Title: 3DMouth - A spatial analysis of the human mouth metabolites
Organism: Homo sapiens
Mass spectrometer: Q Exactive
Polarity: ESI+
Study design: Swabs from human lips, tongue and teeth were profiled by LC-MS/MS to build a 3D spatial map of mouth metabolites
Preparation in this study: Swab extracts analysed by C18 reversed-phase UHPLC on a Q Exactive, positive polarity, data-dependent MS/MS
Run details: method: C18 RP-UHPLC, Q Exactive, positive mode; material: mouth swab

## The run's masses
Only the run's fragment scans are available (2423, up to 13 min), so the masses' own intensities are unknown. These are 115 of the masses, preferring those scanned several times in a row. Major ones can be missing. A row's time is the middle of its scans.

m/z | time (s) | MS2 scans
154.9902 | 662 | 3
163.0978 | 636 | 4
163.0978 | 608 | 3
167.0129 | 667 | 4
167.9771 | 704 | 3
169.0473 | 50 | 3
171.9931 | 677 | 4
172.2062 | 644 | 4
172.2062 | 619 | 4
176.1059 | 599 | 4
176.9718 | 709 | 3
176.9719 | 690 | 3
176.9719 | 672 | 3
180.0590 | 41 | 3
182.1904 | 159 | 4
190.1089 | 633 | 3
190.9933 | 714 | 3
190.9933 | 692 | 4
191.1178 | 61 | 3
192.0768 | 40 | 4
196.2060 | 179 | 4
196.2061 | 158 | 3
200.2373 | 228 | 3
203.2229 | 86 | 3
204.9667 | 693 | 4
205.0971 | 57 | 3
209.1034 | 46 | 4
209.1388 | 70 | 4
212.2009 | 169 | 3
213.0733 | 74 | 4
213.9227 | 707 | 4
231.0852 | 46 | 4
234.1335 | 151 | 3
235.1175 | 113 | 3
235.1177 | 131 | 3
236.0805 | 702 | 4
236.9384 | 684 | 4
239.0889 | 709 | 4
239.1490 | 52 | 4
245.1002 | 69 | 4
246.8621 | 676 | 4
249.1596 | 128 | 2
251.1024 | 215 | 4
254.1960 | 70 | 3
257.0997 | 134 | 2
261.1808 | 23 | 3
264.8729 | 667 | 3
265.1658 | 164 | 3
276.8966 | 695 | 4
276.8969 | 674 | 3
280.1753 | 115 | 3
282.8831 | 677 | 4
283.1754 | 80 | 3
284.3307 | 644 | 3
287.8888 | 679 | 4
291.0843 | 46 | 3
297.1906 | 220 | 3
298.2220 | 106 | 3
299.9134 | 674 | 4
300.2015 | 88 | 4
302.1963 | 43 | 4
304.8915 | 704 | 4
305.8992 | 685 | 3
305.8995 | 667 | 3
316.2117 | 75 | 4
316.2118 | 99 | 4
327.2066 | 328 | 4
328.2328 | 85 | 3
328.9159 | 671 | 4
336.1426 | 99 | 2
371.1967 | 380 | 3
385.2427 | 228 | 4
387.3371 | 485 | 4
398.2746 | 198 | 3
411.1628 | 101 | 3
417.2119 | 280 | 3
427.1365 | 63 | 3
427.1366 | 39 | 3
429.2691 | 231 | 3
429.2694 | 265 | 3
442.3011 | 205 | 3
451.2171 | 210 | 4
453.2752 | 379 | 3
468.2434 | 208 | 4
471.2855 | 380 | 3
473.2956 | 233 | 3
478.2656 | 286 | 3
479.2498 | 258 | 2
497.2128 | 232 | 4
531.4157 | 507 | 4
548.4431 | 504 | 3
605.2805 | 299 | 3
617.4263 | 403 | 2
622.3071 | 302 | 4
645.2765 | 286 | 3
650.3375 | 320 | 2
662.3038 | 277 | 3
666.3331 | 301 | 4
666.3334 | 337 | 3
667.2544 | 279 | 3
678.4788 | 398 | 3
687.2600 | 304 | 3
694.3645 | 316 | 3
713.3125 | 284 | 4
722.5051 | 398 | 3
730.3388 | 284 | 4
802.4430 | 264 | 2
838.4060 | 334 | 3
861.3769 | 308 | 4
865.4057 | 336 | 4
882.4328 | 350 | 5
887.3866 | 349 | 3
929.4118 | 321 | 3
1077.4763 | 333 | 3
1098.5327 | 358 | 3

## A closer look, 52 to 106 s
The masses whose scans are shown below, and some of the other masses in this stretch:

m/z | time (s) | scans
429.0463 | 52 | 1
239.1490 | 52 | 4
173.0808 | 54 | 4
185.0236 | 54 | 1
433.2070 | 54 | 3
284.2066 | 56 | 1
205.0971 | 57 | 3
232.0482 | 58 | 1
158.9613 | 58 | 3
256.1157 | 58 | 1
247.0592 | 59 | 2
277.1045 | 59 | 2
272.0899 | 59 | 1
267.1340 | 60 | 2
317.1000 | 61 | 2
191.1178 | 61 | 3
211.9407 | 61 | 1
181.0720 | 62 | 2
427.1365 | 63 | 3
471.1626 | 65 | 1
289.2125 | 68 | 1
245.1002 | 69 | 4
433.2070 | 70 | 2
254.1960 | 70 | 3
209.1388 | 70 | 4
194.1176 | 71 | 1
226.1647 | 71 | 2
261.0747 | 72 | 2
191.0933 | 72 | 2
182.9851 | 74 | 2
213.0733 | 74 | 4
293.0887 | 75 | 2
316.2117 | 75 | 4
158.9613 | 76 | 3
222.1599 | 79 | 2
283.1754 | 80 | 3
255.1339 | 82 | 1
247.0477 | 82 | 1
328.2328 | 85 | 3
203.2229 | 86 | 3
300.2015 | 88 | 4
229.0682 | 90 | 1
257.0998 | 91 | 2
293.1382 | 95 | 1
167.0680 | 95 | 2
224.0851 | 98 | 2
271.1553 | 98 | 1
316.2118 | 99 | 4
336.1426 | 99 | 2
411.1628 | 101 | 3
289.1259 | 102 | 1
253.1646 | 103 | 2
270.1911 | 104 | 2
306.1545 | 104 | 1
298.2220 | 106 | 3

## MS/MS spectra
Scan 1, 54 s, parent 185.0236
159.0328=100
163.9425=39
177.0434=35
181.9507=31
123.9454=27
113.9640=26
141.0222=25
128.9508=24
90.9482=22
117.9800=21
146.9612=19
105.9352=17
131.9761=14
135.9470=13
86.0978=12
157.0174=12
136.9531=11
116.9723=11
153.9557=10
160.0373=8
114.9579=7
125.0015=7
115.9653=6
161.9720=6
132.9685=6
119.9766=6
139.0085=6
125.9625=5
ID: Reads as iron adduct ion (FeC3H12N3ONa+).

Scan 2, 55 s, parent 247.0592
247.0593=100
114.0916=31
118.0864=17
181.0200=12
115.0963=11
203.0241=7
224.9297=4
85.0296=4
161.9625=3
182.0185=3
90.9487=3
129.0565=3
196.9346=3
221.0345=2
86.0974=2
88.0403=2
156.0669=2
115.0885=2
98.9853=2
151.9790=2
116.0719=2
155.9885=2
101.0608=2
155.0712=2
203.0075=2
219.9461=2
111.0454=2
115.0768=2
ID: Ion formula C9H12KN4O2+; adduct and structure open. Another ion of the same compound would help confirm this.

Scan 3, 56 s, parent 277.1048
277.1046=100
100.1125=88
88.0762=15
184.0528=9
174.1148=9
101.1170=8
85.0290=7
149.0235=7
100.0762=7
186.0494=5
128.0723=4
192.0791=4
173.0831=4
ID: Ion formula probably C10H22KO6+. Another ion of the same compound would help confirm this.

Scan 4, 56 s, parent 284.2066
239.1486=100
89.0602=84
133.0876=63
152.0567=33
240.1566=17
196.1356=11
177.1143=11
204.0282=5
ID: Ion formula probably C12H30NO6+.
Peak assignments: m/z 89.0602 C4H9O2+; m/z 152.0567 C4H10NO5+; m/z 239.1486 C10H23O6+ loss of C2H7N

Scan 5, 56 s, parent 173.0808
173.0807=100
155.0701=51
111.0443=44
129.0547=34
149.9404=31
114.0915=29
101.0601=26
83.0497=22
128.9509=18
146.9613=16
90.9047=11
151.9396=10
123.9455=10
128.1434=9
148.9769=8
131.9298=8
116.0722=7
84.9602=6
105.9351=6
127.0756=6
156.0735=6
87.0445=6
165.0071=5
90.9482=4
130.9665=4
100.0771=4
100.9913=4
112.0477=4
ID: Ion formula probably C8H13O4+. Possibly formed in the source.
Peak assignments: m/z 83.0497 C5H7O+ loss of C3H6O3; m/z 87.0445 C4H7O2+ loss of C4H6O2; m/z 101.0601 C5H9O2+ loss of C3H4O2; m/z 111.0443 C6H7O2+ loss of C2H6O2; m/z 127.0756 C7H11O2+ loss of CH2O2; m/z 129.0547 C6H9O3+ loss of C2H4O

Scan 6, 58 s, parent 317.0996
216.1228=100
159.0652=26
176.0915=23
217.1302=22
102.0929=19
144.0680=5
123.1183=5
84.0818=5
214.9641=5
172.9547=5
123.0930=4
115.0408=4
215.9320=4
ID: By mass alone: 123.1183 C9H15+, 102.0929 C5H12NO+.

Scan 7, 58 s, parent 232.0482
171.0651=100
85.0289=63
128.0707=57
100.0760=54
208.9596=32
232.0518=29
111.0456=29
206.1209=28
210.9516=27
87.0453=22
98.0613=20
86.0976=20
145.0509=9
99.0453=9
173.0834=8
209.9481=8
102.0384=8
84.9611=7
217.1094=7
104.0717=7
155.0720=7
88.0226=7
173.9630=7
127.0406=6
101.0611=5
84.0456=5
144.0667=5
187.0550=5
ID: By mass alone: 111.0456 C6H7O2+, 104.0717 C4H10NO2+, 101.0611 C5H9O2+, 99.0453 C5H7O2+, 98.0613 C5H8NO+, 87.0453 C4H7O2+, 85.0289 C4H5O2+, 84.0456 C4H6NO+.

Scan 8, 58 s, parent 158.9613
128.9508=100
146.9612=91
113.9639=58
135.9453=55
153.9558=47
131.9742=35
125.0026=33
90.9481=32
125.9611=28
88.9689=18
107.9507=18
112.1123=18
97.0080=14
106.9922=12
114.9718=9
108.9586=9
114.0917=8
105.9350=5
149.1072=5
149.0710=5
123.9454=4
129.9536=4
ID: Reads as salt cluster ion.

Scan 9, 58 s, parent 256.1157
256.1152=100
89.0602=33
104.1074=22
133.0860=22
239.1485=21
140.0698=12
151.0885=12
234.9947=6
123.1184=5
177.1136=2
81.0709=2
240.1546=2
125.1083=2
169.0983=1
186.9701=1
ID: Ion C10H19NNaO5+, likely [M+Na]+ of C10H19NO5; structure open.
Peak assignments: m/z 81.0709 C6H9+; m/z 89.0602 C4H9O2+; m/z 104.1074 C5H14NO+; m/z 123.1184 C9H15+; m/z 177.1136 C8H17O4+ loss of C2H2NNaO; m/z 256.1152 C10H19NNaO5+ precursor

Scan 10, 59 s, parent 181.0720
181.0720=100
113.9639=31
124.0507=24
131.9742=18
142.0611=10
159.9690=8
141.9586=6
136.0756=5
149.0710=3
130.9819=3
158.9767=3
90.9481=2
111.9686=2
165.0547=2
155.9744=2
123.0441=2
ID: Ion formula C7H9N4O2+; adduct and structure open.

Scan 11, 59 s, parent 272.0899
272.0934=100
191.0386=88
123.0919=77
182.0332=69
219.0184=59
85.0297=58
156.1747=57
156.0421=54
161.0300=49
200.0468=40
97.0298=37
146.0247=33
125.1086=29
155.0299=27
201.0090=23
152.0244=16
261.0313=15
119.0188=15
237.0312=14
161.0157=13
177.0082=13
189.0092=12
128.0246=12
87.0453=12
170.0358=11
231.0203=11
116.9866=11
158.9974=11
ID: Comes out with scan 9, and together they fit one molecule, C10H19NO5, as [M+Na]+ there and [M+K]+ here. Going by this scan only: By mass alone: 125.1086 C7H13N2+, 123.0919 C7H11N2+, 97.0298 C5H5O2+, 87.0453 C4H7O2+, 85.0297 C4H5O2+.

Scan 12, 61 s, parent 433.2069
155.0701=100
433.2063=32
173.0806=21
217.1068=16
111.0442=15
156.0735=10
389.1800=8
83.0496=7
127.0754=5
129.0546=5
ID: [M+H]+ of C20H32O10; best candidate, uncertain: 1,4,7,14,17,20-hexaoxacyclohexacosane-8,13,21,26-tetrone, O=C1CCCCC(=O)OCCOCCOC(=O)CCCCC(=O)OCCOCCO1. Likely class: Carboxylic acids and derivatives.
Structure candidates for C20H32O10 [M+H]+, most likely first: 1,4,7,14,17,20-hexaoxacyclohexacosane-8,13,21,26-tetrone, O=C1CCCCC(=O)OCCOCCOC(=O)CCCCC(=O)OCCOCCO1 0.67; other 0.33
Peak assignments: m/z 83.0496 C5H7O+; m/z 111.0442 C6H7O2+; m/z 127.0754 C7H11O2+; m/z 129.0546 C6H9O3+; m/z 389.1800 C18H29O9+ loss of C2H4O; m/z 433.2063 C20H33O10+ precursor

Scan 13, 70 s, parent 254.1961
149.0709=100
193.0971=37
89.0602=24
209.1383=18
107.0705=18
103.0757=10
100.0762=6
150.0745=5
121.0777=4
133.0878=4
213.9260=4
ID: Ion formula probably C11H28NO5+. This scan alone may not settle the call. Much of the strong signal is not assigned to this ion.

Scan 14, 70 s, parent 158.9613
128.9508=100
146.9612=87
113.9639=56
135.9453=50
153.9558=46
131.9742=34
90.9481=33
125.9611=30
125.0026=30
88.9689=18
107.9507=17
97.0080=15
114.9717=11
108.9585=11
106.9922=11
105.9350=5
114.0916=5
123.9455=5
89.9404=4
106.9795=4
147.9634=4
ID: Reads as salt cluster ion.

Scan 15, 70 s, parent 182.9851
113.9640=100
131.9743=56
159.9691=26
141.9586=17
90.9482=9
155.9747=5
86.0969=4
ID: Reads as inorganic or metal-containing ion.

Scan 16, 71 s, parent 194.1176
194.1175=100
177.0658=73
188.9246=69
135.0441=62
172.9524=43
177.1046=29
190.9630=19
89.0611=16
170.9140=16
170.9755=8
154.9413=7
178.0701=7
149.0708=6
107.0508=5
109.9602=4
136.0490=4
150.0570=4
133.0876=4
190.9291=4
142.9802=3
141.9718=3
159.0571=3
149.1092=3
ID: Ion formula C11H16NO2+; adduct and structure open. Much of the strong signal is not assigned to this ion.

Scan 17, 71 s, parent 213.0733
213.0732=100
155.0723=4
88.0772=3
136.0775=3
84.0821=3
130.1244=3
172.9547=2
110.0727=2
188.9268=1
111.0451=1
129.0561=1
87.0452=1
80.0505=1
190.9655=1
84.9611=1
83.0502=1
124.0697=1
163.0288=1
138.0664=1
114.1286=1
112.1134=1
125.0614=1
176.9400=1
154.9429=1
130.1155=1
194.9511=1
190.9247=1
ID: By mass alone: 87.0452 C4H7O2+, 83.0502 C5H7O+.

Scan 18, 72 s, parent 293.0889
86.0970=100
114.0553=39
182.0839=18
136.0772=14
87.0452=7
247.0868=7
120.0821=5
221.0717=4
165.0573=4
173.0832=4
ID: Ion C12H18KN2O4+, likely [M+K]+ of C12H18N2O4; structure open. Another ion of the same compound would help confirm this.
Peak assignments: m/z 86.0970 C5H12N+; m/z 87.0452 C4H7O2+; m/z 114.0553 C5H8NO2+; m/z 120.0821 C8H10N+; m/z 136.0772 C8H10NO+; m/z 247.0868 C11H16KN2O2+ loss of CH2O2

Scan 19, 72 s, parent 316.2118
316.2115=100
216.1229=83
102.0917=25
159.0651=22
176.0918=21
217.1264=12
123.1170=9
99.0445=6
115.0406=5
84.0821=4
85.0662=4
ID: [M+H]+ of C16H29NO5; best candidate, uncertain: COC(=O)CCC(=O)OCCN1C(C)(C)CC(O)CC1(C)C.
Structure candidates for C16H29NO5 [M+H]+, most likely first: COC(=O)CCC(=O)OCCN1C(C)(C)CC(O)CC1(C)C 0.65; C=C(CC(=O)OC)OOCCN1C(C)(C)CC(O)CC1(C)C 0.06; COC(=O)CCC(=O)OCCN1C(C)(C)CCC(O)C1(C)C 0.03; other 0.26
Peak assignments: m/z 84.0821 C5H10N+; m/z 85.0662 C5H9O+; m/z 99.0445 C5H7O2+; m/z 102.0917 C5H12NO+; m/z 115.0406 C5H7O3+; m/z 123.1170 C9H15+; m/z 159.0651 C7H11O4+; m/z 176.0918 C7H14NO4+; m/z 216.1229 C10H18NO4+; m/z 316.2115 C16H30NO5+ precursor

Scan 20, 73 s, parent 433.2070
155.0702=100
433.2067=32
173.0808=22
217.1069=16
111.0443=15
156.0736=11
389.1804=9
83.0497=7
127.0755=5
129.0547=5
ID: [M+H]+ of C20H32O10; best candidate, uncertain: 1,4,7,14,17,20-hexaoxacyclohexacosane-8,13,21,26-tetrone, O=C1CCCCC(=O)OCCOCCOC(=O)CCCCC(=O)OCCOCCO1. Likely class: Carboxylic acids and derivatives.
Structure candidates for C20H32O10 [M+H]+, most likely first: 1,4,7,14,17,20-hexaoxacyclohexacosane-8,13,21,26-tetrone, O=C1CCCCC(=O)OCCOCCOC(=O)CCCCC(=O)OCCOCCO1 0.67; other 0.33
Peak assignments: m/z 83.0497 C5H7O+; m/z 111.0443 C6H7O2+; m/z 127.0755 C7H11O2+; m/z 129.0547 C6H9O3+; m/z 389.1804 C18H29O9+ loss of C2H4O; m/z 433.2067 C20H33O10+ precursor

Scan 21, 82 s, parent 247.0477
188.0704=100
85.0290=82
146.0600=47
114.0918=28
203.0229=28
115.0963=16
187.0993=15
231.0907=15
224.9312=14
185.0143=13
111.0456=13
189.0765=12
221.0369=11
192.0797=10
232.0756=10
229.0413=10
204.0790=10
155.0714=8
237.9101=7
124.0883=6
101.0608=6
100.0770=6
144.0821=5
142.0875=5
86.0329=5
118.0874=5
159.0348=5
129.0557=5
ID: By mass alone: 142.0875 C7H12NO2+, 111.0456 C6H7O2+, 101.0608 C5H9O2+, 100.0770 C5H10NO+, 85.0290 C4H5O2+.

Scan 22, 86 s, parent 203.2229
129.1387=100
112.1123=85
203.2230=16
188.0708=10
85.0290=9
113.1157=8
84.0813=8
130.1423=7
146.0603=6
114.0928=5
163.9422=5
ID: [M+H]+ of C10H26N4; best candidate, uncertain: Spermine, NCCCNCCCCNCCCN. Likely class: Organonitrogen compounds.
Structure candidates for C10H26N4 [M+H]+, most likely first: Spermine, NCCCNCCCCNCCCN 0.67; other 0.33
Peak assignments: m/z 84.0813 C5H10N+; m/z 129.1387 C7H17N2+ loss of C3H10N2; m/z 203.2230 C10H27N4+ precursor

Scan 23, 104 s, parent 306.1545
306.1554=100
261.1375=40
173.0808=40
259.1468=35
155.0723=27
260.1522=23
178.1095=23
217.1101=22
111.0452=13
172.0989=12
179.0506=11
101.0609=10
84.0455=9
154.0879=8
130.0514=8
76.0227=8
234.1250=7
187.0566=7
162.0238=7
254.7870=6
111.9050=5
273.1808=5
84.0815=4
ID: Ion formula C11H25NNaO7+; adduct and structure open. Another ion of the same compound would help confirm this.

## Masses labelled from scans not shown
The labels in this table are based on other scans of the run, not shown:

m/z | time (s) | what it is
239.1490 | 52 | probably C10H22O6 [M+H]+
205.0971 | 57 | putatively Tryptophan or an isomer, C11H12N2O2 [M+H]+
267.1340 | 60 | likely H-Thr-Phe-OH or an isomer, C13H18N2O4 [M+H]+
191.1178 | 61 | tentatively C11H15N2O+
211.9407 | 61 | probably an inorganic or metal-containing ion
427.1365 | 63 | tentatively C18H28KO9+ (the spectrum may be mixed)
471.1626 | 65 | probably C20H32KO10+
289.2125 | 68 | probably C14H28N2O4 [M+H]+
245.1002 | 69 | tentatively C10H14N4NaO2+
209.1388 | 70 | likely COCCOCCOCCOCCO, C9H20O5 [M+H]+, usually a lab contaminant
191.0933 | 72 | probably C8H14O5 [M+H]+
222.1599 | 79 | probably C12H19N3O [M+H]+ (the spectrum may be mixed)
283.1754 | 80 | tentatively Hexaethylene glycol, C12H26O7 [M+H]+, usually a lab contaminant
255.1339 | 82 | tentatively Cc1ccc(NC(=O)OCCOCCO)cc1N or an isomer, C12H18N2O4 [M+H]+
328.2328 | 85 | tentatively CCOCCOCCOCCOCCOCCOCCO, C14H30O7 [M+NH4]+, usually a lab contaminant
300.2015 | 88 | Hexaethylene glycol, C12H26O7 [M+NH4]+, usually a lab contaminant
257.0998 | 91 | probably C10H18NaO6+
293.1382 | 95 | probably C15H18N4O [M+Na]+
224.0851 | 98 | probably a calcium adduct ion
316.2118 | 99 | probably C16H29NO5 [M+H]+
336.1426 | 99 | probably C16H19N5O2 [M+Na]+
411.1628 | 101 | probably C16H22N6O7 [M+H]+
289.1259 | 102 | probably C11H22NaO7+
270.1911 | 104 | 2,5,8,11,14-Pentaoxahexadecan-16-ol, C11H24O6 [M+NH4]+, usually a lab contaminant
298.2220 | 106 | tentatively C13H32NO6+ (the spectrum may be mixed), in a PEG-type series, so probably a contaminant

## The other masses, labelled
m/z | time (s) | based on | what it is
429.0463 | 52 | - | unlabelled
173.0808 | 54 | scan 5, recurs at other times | tentatively C8H13O4+ (perhaps background, or a peak's tail)
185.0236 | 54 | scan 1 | probably an iron adduct ion
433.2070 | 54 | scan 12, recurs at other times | tentatively 1,4,7,14,17,20-hexaoxacyclohexacosane-8,13,21,26-tetrone, C20H32O10 [M+H]+, usually a lab contaminant (perhaps background, or a peak's tail)
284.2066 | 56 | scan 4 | tentatively C12H30NO6+
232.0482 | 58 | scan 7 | unlabelled
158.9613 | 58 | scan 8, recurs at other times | probably a salt cluster ion (perhaps background, or a peak's tail)
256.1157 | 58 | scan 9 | probably C10H19NO5 [M+Na]+
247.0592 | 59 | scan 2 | probably C9H12KN4O2+
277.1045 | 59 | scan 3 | tentatively C10H22KO6+
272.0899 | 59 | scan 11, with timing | probably [M+K]+ of the molecule that gives 256.1157 (C10H19NO5)
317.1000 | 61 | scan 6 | unlabelled
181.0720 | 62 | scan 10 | probably C7H9N4O2+
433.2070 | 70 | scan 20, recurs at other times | tentatively 1,4,7,14,17,20-hexaoxacyclohexacosane-8,13,21,26-tetrone, C20H32O10 [M+H]+, usually a lab contaminant (perhaps background, or a peak's tail)
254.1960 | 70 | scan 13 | tentatively C11H28NO5+ (the spectrum may be mixed)
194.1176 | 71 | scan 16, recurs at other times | probably C11H16NO2+ (the spectrum may be mixed) (perhaps background, or a peak's tail)
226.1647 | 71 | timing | probably [M+NH4]+ of the molecule that gives 209.1388 (likely COCCOCCOCCOCCO), usually a lab contaminant
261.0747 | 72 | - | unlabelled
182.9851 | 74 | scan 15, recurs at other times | probably an inorganic or metal-containing ion (perhaps background, or a peak's tail)
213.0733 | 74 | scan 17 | unlabelled
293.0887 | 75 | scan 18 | probably C12H18N2O4 [M+K]+
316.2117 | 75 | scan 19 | tentatively COC(=O)CCC(=O)OCCN1C(C)(C)CC(O)CC1(C)C, C16H29NO5 [M+H]+, usually a lab contaminant
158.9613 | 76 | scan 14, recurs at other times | probably a salt cluster ion (perhaps background, or a peak's tail)
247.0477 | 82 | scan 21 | unlabelled
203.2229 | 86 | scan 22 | tentatively Spermine, C10H26N4 [M+H]+
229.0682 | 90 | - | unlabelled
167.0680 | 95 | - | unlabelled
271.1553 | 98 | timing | probably [M+H]+ of the molecule that gives 293.1382 (C15H18N4O)
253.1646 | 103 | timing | probably [M+H]+ of the molecule that gives 270.1911 (2,5,8,11,14-Pentaoxahexadecan-16-ol), usually a lab contaminant
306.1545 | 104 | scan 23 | probably C11H25NNaO7+

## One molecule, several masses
- At 58 s, 2 masses probably come from one molecule, C10H19NO5: 256.1157 [M+Na]+ and 272.0899 [M+K]+.
- At 70 s, 2 masses probably come from one molecule, likely COCCOCCOCCOCCO (C9H20O5), usually a lab contaminant: 209.1388 [M+H]+ and 226.1647 [M+NH4]+.
- At 95 s, 2 masses probably come from one molecule, C15H18N4O: 293.1382 [M+Na]+ and 271.1553 [M+H]+.
- At 104 s, 2 masses probably come from one molecule, 2,5,8,11,14-Pentaoxahexadecan-16-ol (C11H24O6), usually a lab contaminant: 270.1911 [M+NH4]+ and 253.1646 [M+H]+.